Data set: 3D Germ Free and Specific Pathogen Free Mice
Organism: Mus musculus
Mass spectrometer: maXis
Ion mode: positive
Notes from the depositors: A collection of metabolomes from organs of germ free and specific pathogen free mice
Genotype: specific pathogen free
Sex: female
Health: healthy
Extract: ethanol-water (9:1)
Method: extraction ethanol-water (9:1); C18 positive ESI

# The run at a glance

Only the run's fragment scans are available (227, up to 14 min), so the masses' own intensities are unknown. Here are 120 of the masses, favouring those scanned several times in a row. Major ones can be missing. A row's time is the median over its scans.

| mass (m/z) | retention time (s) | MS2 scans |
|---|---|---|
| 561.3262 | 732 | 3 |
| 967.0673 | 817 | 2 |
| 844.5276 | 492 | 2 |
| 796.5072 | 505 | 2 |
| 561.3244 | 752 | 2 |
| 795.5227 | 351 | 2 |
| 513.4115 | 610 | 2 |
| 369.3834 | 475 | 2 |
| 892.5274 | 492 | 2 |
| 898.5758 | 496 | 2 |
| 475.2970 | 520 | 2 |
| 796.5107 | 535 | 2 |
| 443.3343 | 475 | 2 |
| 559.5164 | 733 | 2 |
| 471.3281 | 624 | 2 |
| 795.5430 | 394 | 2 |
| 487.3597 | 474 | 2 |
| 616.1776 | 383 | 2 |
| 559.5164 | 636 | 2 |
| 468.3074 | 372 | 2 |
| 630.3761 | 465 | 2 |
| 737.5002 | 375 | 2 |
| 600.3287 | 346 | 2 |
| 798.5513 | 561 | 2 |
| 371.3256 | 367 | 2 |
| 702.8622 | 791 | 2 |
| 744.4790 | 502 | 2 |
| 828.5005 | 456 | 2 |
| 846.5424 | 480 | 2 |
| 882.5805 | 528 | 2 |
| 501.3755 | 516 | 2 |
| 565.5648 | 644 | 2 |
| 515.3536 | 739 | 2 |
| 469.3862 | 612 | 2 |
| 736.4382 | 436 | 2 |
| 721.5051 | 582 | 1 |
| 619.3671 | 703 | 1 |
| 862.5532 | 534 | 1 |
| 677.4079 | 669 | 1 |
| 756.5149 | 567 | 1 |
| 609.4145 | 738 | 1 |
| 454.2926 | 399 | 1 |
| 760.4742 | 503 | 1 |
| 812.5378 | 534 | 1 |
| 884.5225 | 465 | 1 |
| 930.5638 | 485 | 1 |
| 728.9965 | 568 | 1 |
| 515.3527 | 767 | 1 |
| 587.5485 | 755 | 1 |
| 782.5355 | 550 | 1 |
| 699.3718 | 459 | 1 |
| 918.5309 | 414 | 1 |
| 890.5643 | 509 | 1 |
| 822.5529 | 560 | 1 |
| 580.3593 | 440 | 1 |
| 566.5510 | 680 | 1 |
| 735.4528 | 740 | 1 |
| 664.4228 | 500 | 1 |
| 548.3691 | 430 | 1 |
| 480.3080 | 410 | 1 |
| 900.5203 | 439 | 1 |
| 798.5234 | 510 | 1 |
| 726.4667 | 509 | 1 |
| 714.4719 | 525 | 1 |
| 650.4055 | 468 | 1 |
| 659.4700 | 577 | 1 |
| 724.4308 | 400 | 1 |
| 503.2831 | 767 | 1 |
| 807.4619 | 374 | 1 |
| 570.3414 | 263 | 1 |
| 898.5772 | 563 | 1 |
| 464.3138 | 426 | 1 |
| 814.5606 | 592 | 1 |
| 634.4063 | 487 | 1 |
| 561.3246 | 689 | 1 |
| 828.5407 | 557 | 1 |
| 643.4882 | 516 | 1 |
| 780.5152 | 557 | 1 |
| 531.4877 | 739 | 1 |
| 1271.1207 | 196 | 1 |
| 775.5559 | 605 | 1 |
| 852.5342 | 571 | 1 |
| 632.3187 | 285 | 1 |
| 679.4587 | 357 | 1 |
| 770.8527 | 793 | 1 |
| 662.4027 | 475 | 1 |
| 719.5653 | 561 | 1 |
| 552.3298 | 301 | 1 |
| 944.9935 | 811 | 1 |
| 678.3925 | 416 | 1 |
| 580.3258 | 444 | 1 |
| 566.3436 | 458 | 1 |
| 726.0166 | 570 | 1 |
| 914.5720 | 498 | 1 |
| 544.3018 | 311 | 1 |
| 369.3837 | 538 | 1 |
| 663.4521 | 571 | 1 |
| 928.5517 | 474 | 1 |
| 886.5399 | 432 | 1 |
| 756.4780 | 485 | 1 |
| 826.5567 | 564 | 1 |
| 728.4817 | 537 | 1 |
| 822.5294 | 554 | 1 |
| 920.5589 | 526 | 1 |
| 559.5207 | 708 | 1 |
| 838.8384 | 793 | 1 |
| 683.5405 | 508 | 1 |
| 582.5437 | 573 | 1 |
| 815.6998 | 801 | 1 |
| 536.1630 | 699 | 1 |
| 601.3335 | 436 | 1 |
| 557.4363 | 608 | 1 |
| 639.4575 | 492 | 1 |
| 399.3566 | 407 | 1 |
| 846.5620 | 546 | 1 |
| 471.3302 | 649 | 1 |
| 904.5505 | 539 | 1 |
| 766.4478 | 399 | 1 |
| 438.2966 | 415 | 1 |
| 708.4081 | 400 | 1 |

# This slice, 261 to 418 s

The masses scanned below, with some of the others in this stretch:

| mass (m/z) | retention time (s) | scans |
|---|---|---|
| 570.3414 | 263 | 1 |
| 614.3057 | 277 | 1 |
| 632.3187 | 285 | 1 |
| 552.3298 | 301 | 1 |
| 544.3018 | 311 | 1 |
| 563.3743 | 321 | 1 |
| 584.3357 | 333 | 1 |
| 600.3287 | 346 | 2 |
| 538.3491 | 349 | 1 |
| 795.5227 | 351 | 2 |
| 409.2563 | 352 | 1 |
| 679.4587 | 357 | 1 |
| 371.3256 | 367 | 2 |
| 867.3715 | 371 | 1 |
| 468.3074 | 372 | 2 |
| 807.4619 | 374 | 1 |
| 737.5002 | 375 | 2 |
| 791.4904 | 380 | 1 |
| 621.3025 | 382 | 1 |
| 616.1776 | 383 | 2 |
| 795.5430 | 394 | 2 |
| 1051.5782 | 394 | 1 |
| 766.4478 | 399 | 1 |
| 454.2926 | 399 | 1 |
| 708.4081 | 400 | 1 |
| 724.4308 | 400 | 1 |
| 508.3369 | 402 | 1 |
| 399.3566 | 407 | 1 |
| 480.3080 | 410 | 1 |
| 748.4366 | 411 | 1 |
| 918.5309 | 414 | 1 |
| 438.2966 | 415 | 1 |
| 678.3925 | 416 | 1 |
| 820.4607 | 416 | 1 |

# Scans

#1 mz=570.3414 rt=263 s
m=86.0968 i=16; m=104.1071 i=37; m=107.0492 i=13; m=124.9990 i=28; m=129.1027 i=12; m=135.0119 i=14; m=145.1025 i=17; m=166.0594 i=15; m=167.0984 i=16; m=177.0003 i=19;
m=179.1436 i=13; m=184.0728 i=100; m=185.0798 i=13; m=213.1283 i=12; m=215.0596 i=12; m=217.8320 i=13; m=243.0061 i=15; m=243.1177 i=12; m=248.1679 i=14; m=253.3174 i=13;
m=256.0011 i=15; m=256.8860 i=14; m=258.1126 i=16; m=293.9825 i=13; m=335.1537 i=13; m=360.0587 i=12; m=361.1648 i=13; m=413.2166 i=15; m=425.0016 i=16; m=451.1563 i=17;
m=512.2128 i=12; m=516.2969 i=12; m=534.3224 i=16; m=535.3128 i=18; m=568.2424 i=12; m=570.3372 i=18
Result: Precursor loses 2 H2O to 534.3224. Fragments with one fitting formula: 129.1027 C6H13N2O+, 104.1071 C5H14NO+, 86.0968 C5H12N+. Formula: undetermined. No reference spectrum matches.

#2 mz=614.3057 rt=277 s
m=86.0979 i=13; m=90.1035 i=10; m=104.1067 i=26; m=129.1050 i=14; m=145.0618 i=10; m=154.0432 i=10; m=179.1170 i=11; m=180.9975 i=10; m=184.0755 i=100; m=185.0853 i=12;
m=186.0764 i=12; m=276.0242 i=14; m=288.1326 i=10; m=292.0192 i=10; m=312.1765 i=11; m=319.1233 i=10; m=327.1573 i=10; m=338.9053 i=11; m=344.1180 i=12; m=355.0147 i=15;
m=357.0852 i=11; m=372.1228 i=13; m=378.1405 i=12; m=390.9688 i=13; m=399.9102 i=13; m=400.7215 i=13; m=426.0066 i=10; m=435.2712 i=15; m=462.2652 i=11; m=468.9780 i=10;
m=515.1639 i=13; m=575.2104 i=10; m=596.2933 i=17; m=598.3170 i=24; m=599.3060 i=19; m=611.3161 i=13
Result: Precursor loses H2O to 596.2933. Fragments with one fitting formula: 104.1067 C5H14NO+, 90.1035 C3H12N3+. Formula: undetermined. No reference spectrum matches.

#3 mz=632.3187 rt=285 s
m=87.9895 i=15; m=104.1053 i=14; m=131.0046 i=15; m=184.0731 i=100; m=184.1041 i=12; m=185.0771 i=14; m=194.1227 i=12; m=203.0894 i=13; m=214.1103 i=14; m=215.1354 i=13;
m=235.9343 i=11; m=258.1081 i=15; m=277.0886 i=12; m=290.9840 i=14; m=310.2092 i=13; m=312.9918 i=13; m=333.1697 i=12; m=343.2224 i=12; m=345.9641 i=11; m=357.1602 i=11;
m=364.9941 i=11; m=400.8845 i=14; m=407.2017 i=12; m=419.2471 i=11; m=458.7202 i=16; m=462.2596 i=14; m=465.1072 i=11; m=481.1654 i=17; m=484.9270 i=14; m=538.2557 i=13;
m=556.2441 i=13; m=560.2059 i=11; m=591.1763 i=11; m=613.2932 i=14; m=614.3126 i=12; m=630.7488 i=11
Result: Tentative composition C30H51NO11P+. This scan alone may not settle the call.

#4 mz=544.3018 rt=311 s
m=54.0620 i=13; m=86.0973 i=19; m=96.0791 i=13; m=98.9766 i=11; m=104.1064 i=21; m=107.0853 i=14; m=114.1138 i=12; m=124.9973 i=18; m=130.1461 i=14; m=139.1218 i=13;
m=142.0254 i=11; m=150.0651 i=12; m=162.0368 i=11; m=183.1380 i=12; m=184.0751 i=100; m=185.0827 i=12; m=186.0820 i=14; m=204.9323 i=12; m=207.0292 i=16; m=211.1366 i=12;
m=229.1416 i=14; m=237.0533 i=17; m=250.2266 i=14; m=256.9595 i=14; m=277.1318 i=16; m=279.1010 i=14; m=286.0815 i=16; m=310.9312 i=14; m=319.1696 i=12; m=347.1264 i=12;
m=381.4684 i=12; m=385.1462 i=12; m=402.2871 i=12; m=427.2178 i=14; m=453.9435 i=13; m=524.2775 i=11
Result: Fragments with one fitting formula: 107.0853 C8H11+, 104.1064 C5H14NO+, 86.0973 C5H12N+. Formula: undetermined. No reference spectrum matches.

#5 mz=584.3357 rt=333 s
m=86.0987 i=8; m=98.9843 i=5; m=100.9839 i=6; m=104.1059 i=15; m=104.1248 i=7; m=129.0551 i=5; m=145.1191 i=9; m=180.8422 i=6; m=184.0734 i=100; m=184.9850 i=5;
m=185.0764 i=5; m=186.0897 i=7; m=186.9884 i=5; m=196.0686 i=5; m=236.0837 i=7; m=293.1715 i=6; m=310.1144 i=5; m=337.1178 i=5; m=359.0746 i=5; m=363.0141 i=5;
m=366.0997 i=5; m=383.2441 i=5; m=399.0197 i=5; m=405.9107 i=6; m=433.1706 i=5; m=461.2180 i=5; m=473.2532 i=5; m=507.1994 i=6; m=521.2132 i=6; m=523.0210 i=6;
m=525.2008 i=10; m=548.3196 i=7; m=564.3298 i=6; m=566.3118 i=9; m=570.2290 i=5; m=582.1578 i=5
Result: Tentative composition C30H51NO8P+. Estimated probability 0.83. Class: Glycerophospholipids.
Peaks:
- m/z 98.9843 H4O4P+
- m/z 129.0551 C6H9O3+
- m/z 184.9850 C3H6O7P+
- m/z 186.0897 C5H17NO4P+

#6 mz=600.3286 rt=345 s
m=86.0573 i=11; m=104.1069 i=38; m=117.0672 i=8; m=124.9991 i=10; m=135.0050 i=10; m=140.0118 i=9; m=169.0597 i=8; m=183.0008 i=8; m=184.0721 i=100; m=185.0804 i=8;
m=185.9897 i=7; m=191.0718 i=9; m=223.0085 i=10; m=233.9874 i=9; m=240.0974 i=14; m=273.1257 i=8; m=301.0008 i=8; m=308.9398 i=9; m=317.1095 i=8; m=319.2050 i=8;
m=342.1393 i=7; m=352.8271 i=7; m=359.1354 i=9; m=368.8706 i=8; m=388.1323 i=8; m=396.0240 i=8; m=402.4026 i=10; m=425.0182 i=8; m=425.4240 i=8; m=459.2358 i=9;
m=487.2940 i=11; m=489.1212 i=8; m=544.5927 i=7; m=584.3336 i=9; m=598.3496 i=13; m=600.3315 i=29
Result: Tentative composition C30H51NO9P+. Estimated probability 0.81.
Peaks:
- m/z 104.1069 C5H14NO+
- m/z 124.9991 C2H6O4P+
- m/z 185.0804 C9H13O4+
- m/z 487.2940 C28H41NO6+•
- m/z 600.3315 precursor

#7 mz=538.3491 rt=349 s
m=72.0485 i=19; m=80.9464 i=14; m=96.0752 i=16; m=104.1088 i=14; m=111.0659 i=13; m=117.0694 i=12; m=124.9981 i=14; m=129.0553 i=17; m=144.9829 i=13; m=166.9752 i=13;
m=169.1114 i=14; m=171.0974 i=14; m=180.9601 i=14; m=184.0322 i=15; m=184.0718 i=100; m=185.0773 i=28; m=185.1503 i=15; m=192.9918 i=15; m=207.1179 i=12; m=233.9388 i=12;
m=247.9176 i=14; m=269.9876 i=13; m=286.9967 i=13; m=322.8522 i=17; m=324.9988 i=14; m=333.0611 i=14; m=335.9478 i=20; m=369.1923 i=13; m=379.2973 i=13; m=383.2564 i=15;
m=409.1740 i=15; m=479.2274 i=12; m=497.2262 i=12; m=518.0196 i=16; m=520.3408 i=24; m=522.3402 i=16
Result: Ion formula C26H53NO8P+; adduct and structure open.

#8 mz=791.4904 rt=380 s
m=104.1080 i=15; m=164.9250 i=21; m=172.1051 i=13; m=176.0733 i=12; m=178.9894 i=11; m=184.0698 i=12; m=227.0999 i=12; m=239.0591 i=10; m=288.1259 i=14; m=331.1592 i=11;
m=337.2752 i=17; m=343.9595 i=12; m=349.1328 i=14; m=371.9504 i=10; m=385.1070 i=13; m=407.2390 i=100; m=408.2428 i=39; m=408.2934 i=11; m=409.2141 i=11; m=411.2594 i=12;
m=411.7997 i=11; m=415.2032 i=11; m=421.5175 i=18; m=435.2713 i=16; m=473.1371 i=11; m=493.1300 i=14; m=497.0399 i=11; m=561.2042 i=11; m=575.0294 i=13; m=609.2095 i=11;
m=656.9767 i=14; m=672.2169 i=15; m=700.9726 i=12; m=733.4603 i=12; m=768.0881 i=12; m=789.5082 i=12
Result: Tentative composition C42H72NaO12+. Much of the strong signal is not assigned to this ion.

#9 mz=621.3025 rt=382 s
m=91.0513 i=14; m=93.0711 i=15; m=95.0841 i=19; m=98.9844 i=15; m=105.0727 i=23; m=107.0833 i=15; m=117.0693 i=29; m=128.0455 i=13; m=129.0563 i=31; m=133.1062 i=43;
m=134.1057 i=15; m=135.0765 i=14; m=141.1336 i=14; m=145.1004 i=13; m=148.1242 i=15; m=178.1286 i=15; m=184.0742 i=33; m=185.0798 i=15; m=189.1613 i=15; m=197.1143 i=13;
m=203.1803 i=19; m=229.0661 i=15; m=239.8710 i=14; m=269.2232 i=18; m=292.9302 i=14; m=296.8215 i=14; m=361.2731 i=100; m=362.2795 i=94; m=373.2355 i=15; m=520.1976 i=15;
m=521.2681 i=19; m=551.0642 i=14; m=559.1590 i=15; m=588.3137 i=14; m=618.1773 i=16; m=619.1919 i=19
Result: Fragments with one fitting formula: 145.1004 C11H13+, 117.0693 C9H9+. Formula: undetermined. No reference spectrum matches.

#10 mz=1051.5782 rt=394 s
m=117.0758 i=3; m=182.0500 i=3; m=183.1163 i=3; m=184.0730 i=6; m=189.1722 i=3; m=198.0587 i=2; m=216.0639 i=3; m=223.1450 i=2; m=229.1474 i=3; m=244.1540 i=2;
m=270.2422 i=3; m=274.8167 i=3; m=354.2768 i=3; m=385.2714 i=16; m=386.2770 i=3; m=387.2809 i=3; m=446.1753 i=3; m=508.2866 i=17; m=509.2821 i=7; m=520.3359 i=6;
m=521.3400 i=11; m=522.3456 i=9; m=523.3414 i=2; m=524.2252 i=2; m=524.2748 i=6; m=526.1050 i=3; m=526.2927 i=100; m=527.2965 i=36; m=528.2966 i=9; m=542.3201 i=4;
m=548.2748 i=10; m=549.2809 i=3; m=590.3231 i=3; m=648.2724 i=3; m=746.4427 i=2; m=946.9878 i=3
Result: Tentative composition C54H89N2O14P2+. Much of the strong signal is not assigned to this ion.

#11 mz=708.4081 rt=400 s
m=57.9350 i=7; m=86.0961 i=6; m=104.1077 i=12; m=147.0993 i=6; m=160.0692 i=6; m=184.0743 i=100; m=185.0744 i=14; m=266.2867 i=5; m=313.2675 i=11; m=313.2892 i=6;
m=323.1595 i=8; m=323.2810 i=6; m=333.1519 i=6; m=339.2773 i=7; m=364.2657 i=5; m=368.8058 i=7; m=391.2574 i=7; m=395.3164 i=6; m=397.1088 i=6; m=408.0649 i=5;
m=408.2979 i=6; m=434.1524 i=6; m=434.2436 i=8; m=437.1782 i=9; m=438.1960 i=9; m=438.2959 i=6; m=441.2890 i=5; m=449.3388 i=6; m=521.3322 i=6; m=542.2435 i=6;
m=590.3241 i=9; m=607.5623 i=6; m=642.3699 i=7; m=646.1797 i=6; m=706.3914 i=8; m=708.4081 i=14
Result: Fragments with one fitting formula: 104.1077 C5H14NO+, 86.0961 C5H12N+. Formula: undetermined. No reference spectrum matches.

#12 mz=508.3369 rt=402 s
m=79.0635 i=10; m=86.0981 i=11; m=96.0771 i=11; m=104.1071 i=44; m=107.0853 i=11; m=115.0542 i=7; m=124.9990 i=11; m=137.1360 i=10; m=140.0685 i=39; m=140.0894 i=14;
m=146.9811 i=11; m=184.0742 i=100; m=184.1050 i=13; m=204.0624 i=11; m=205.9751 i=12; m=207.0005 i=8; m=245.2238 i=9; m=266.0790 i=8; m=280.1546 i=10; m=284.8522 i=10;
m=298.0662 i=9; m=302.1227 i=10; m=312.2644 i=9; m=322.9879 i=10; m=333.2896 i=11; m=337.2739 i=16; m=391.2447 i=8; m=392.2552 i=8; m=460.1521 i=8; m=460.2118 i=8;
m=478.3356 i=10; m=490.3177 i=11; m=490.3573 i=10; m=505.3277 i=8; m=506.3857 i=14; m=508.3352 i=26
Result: Tentative composition C25H51NO7P+. Estimated probability 0.57. Class: Glycerophospholipids.
Peaks:
- m/z 104.1071 C5H14NO+
- m/z 107.0853 C8H11+
- m/z 115.0542 C9H7+
- m/z 124.9990 C2H6O4P+
- m/z 204.0624 C4H15NO6P+
- m/z 266.0790 C9H17NO6P+
- m/z 337.2739 C21H37O3+
- m/z 392.2552 C19H39NO5P+ (C6H12O2 lost)
- m/z 508.3352 precursor

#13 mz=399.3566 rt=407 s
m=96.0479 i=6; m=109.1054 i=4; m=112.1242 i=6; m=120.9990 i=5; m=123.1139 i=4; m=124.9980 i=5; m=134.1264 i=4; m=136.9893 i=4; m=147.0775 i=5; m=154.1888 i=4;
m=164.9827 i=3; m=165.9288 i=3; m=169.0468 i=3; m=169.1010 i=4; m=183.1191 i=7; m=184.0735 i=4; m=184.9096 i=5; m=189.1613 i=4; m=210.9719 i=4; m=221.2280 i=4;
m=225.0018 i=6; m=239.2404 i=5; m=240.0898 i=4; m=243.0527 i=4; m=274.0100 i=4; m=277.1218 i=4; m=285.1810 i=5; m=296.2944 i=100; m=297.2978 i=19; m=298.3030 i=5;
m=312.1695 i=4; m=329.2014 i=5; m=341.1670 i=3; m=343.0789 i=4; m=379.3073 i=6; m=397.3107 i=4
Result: Ion C23H47N2O3+, likely [M+H]+ of C23H46N2O3; structure open. Estimated probability 0.90. Class: Carboxylic acids and derivatives.
Candidates for C23H46N2O3 [M+H]+, with the chance of each:
- pendecamaine, CCCCCCCCCCCCCCCC(=O)NCCC[N+](C)(C)CC(=O)[O-] 50%
- not listed 50%
Peaks:
- m/z 296.2944 C19H38NO+ (C4H9NO2 lost)

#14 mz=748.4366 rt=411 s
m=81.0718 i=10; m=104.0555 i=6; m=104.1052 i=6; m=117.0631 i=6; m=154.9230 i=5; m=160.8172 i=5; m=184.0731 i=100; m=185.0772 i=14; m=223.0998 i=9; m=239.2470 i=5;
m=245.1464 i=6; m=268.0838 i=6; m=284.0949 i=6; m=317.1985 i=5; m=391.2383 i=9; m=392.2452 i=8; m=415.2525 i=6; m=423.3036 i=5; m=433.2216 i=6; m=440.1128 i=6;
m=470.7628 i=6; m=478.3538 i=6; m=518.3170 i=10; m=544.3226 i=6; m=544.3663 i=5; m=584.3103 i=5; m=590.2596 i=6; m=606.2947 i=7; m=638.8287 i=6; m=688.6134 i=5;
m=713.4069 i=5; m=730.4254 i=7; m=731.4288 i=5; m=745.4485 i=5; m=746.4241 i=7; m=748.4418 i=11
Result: Candidate ion formulas, none certain: C39H62N3O11+ 0.20. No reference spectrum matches.

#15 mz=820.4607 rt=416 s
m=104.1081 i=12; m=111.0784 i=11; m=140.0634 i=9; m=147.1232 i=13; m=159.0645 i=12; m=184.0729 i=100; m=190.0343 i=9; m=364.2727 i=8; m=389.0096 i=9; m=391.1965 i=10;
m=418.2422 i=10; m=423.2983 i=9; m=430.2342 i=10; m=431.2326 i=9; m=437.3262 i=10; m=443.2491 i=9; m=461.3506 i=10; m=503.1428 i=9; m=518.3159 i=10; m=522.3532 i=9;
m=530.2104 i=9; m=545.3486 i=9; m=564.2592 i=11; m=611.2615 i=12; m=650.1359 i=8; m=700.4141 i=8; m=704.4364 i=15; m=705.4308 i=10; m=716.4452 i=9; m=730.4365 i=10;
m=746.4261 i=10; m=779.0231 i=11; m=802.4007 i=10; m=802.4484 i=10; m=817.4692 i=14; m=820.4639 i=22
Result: Precursor loses H2O to 802.4484. Fragments with one fitting formula: 147.1232 C5H15N4O+. Formula: undetermined. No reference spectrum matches.

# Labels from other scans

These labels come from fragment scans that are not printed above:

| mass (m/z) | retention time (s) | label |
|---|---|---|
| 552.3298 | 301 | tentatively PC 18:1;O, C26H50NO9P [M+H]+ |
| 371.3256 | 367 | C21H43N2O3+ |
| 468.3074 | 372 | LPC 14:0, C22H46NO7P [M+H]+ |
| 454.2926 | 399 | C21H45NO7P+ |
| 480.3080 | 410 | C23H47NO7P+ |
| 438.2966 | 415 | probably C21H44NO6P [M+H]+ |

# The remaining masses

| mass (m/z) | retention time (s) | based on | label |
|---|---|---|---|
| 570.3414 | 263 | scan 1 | unknown |
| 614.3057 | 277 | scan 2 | unknown |
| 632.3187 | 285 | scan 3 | tentatively C30H51NO11P+ |
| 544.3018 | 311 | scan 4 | unknown |
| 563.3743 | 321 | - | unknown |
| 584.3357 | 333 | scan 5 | tentatively C30H51NO8P+ |
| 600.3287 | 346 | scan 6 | tentatively C30H51NO9P+ |
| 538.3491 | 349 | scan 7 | probably C26H53NO8P+ |
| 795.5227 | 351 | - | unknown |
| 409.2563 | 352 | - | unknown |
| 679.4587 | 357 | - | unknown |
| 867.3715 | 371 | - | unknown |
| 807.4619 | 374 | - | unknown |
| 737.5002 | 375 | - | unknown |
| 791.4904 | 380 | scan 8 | tentatively C42H72NaO12+ (the spectrum may be mixed) |
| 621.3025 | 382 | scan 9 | unknown |
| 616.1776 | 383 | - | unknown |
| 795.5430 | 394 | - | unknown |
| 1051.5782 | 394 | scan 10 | tentatively C54H89N2O14P2+ (the spectrum may be mixed) |
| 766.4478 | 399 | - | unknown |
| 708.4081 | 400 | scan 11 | unknown |
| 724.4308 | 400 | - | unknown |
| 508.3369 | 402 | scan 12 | tentatively C25H51NO7P+ |
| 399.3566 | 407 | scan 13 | probably C23H46N2O3 [M+H]+ |
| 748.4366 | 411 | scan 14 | unknown |
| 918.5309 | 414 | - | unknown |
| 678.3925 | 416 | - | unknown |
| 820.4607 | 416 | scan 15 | unknown |